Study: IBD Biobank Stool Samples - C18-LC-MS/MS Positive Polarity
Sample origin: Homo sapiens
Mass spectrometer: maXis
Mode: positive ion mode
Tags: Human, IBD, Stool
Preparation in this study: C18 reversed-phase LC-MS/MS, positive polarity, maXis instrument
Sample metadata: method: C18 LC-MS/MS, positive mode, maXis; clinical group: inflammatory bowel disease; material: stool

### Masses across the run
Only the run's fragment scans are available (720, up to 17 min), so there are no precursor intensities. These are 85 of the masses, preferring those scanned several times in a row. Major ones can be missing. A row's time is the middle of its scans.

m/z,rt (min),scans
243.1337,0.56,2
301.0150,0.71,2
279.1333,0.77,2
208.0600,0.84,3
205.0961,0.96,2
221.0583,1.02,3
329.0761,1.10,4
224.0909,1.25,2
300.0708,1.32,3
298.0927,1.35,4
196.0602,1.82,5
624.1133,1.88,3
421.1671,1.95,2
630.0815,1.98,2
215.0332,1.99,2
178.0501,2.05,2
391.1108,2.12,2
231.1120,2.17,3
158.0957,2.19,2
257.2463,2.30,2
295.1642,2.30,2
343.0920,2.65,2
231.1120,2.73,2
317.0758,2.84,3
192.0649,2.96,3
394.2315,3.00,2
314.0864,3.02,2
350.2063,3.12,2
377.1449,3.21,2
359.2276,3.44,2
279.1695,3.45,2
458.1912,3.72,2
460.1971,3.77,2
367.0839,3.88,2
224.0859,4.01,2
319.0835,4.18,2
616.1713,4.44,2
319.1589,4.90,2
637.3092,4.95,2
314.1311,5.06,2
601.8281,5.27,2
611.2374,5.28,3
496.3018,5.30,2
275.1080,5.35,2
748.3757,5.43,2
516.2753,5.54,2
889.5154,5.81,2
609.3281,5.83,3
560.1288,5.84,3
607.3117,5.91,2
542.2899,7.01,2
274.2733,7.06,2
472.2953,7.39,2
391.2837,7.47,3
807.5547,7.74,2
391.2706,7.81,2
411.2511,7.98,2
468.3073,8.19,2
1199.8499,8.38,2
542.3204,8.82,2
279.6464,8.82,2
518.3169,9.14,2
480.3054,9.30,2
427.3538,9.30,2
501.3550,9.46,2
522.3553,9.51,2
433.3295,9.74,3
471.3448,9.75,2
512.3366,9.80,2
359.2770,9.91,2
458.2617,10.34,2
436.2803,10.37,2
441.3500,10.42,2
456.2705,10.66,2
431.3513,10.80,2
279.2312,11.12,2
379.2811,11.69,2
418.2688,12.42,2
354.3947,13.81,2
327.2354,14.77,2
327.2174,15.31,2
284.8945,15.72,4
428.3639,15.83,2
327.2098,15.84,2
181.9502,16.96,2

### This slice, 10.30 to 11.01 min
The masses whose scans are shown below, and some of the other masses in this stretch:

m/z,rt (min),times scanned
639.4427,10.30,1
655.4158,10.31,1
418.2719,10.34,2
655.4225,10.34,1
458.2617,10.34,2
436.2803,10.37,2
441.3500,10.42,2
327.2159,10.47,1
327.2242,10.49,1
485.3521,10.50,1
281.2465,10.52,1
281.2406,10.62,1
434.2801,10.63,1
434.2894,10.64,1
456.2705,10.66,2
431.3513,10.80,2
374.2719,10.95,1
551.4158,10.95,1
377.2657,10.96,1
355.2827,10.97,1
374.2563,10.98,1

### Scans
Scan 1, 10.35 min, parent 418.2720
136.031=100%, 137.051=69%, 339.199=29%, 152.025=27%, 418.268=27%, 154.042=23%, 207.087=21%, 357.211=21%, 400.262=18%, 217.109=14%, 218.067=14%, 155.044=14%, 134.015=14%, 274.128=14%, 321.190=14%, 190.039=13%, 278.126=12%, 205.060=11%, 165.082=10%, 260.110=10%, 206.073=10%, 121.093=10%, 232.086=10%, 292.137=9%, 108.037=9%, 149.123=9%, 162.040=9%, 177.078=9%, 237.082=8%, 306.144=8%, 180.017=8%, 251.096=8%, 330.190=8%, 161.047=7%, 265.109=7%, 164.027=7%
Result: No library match. No confident formula. Precursor loses H2O to 400.262. Small ions: 155.044 C6H7N2O3+.

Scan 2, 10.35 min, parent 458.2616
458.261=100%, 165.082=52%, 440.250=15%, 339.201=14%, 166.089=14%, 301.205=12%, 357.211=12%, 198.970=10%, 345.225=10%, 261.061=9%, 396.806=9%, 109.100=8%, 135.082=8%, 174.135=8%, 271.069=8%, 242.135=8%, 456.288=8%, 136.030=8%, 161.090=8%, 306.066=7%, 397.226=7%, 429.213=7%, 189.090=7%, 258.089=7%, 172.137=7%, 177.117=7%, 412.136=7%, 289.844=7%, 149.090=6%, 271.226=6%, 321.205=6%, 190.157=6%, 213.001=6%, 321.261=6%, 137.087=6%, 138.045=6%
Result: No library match. No confident formula. Precursor loses H2O to 440.250. Small ions: 161.090 C6H13N2O3+.

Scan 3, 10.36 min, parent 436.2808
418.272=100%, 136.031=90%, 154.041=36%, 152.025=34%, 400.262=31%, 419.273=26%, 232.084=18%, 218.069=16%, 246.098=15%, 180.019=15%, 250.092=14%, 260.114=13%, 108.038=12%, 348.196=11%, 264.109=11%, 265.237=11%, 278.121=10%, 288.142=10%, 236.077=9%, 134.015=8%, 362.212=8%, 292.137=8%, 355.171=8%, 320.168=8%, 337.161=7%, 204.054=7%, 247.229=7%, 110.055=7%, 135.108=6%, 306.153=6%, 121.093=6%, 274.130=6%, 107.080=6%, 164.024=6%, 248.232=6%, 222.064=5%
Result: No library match. Formula candidates: C21H43NO6P+ 0.88. If right, neutral C21H42NO6P, [M+H]+. Under C21H43NO6P+: fragment formulas: 418.272 C21H41NO5P+, 400.262 C21H39NO4P+. Precursor loses H2O to 418.272.

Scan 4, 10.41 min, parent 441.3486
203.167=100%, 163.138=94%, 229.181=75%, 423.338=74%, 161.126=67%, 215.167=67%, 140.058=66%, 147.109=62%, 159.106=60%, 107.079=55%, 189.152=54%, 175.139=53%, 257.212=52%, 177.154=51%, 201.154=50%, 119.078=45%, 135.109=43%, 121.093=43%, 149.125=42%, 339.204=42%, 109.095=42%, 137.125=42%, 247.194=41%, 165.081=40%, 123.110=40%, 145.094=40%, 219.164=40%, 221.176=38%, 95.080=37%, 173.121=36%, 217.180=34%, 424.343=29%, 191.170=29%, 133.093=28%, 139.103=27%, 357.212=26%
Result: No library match. No confident formula. Precursor loses H2O to 423.338.

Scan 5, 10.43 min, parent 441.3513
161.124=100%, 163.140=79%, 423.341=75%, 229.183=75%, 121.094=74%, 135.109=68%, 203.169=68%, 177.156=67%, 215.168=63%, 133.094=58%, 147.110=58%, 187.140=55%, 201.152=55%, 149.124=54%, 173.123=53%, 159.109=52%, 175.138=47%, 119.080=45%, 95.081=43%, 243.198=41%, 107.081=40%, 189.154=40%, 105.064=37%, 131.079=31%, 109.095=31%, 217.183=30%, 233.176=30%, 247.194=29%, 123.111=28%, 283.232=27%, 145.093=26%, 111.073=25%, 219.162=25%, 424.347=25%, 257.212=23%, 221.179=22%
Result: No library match. No confident formula. Precursor loses H2O to 423.341. Small ions: 119.080 C4H11N2O2+.

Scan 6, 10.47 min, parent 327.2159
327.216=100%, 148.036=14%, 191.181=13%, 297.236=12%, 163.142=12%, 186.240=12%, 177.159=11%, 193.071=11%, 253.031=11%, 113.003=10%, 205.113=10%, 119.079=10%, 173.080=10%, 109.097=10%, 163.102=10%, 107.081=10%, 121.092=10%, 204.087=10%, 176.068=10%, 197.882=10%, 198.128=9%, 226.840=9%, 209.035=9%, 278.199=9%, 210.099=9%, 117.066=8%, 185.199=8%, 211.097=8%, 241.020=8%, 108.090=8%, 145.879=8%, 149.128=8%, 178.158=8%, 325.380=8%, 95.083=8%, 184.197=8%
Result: Best ion formula, uncertain: C18H31O5+. The call may need more than this one scan.

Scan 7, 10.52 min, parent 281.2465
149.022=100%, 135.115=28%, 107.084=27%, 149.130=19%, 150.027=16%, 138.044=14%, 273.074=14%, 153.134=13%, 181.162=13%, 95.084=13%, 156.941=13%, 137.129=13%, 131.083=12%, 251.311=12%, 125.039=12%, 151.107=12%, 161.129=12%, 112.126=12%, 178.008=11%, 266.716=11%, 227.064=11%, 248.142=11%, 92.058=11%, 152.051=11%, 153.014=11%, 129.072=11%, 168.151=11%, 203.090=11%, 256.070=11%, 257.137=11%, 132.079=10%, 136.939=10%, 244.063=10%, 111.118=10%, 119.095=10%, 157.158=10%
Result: Best ion formula, uncertain: C18H33O2+. Some main peaks are unassigned, so the spectrum may be mixed.

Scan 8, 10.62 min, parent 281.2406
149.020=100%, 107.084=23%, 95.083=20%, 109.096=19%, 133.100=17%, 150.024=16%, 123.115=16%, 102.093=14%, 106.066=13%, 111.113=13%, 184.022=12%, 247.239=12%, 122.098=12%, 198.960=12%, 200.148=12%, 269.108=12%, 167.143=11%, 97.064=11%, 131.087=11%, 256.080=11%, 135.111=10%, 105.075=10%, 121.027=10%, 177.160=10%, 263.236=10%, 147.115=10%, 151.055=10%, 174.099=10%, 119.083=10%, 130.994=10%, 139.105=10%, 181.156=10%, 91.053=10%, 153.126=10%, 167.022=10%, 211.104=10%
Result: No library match. No confident formula. Small ions: 135.111 C5H15N2O2+.

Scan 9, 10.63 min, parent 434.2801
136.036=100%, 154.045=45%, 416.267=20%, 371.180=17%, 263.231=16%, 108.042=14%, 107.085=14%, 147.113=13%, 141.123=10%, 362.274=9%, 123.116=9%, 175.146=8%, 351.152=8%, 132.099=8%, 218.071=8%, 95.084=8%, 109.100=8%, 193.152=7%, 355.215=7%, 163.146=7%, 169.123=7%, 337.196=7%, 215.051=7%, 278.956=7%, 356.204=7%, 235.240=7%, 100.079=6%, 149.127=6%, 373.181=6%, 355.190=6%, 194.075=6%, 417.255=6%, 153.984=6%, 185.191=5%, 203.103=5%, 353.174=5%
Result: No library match. No confident formula. Precursor loses H2O to 416.267. Small ions: 169.123 C10H17O2+, 149.127 C6H17N2O2+, 107.085 C8H11+.

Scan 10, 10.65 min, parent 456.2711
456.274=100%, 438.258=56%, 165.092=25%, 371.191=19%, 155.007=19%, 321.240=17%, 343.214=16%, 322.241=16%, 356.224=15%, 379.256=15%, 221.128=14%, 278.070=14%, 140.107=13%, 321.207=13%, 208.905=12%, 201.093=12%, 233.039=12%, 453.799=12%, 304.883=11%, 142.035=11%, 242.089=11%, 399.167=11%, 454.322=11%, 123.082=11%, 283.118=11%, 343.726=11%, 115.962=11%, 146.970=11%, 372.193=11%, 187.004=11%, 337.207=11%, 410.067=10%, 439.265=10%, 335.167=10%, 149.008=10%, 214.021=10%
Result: Ion formula C25H39NNaO5+; adduct and structure open. This ion alone may not settle the call.

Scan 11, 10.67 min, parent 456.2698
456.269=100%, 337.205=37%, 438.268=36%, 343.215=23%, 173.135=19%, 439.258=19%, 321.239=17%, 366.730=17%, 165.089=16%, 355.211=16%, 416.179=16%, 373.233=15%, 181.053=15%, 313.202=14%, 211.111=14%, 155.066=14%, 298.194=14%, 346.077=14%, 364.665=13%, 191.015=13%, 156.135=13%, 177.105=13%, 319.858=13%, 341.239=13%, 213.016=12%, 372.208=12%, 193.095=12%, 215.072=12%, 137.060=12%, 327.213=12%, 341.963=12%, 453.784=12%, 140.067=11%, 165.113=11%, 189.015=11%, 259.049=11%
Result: Ion formula C25H39NNaO5+; adduct and structure open. This ion alone may not settle the call.

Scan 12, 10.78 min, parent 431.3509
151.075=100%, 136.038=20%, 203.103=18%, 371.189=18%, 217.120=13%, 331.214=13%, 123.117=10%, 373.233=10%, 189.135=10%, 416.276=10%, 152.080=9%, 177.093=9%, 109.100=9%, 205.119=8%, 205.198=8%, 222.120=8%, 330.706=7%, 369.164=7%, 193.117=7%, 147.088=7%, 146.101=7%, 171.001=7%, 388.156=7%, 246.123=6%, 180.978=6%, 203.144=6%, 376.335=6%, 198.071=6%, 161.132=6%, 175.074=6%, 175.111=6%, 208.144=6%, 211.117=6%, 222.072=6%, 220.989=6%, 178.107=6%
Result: Best ion formula, uncertain: C28H47O3+.
Peak assignments: 217.120 C14H17O2+; 175.111 C12H15O+; 175.074 C11H11O2+; 161.132 C12H17+; 151.075 C9H11O2+; 123.117 C9H15+; 109.100 C8H13+

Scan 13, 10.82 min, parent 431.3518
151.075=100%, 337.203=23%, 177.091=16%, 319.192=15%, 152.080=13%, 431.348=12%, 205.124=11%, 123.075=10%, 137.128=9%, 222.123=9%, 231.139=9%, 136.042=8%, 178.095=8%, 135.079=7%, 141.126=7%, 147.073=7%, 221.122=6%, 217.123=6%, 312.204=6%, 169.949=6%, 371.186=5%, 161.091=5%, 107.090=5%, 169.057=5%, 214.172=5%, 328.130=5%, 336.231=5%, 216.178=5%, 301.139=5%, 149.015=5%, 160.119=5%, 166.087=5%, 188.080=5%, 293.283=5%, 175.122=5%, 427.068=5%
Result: Best ion formula, uncertain: C28H47O3+.
Peak assignments: 431.348 precursor; 293.283 C20H37O+; 177.091 C11H13O2+; 151.075 C9H11O2+; 141.126 C9H17O+; 135.079 C9H11O+

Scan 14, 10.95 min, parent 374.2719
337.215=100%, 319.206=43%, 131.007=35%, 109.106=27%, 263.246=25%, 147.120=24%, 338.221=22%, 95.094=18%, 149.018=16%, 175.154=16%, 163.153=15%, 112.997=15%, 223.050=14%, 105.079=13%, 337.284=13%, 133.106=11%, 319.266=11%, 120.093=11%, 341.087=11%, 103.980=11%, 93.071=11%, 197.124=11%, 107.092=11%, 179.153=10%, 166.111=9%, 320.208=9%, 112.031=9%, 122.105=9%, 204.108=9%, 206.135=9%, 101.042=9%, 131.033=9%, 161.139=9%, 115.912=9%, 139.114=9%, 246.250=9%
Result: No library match. No confident formula. Small ions: 161.139 C6H17N4O+.

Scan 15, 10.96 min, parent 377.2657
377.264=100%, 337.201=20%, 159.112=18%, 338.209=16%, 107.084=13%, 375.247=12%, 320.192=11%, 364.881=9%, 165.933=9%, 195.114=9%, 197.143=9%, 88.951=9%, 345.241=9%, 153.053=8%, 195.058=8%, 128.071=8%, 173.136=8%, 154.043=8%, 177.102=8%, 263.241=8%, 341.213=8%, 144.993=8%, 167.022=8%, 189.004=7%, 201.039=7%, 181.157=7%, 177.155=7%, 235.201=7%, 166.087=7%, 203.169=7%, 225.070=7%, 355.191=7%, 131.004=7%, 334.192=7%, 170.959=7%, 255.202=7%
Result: Ion formula C21H38NaO4+; adduct and structure open. This ion alone may not settle the call.

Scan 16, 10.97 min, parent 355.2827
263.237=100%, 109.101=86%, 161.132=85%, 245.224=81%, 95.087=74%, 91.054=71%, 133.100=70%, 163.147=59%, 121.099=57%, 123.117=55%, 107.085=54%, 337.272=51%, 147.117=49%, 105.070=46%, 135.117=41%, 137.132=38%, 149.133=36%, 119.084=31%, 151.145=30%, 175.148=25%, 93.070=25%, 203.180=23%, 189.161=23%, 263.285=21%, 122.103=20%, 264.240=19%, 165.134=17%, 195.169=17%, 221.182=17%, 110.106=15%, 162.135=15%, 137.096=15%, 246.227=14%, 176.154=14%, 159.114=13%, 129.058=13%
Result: C21H39O4+; most likely C21H38O4 as [M+H]+. No structure assigned.
Peak assignments: 337.272 C21H37O3+ (loss of H2O); 263.237 C18H31O+ (loss of C3H8O3); 245.224 C18H29+; 176.154 C13H20+•; 175.148 C13H19+; 163.147 C12H19+; 161.132 C12H17+; 149.133 C11H17+; 147.117 C11H15+; 137.132 C10H17+; 137.096 C9H13O+; 135.117 C10H15+; 133.100 C10H13+; 123.117 C9H15+; 121.099 C9H13+; 119.084 C9H11+; 109.101 C8H13+; 107.085 C8H11+; 105.070 C8H9+; 93.070 C7H9+; 91.054 C7H7+

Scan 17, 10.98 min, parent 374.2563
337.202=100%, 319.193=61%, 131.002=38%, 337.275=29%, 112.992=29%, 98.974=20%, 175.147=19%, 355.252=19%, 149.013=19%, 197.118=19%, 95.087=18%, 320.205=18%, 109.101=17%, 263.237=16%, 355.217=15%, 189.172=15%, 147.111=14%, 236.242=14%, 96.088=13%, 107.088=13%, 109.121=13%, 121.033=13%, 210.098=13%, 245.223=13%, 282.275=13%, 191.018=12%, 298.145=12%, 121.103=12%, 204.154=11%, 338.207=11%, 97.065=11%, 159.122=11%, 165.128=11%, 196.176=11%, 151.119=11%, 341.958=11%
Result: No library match. No confident formula. Small ions: 165.128 C11H17O+, 147.111 C6H15N2O2+, 109.101 C8H13+, 97.065 C6H9O+.

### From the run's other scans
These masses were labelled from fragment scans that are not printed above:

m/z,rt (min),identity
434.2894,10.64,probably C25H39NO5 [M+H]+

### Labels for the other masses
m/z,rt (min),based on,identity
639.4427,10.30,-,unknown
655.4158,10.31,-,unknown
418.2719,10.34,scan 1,unknown
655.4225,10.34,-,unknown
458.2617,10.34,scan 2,unknown
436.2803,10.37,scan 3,unknown
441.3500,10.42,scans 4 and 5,unknown
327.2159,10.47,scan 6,tentatively C18H31O5+
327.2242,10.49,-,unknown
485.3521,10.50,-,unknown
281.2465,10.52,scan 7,tentatively C18H33O2+ (the spectrum may be mixed)
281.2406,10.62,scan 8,unknown
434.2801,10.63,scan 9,unknown
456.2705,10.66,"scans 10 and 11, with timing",probably [M+Na]+ of the molecule that gives 434.2894 (C25H39NO5)
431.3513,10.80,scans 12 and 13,tentatively C28H47O3+
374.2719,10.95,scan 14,unknown
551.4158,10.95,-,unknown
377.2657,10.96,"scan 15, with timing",probably [M+Na]+ of the molecule that gives 355.2827 (C21H38O4)
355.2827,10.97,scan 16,probably C21H38O4 [M+H]+
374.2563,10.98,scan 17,unknown

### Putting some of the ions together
- At 10.64 min, 2 masses probably come from one molecule, C25H39NO5: 434.2894 [M+H]+ and 456.2705 [M+Na]+.
- At 10.97 min, 2 masses probably come from one molecule, C21H38O4: 355.2827 [M+H]+ and 377.2657 [M+Na]+.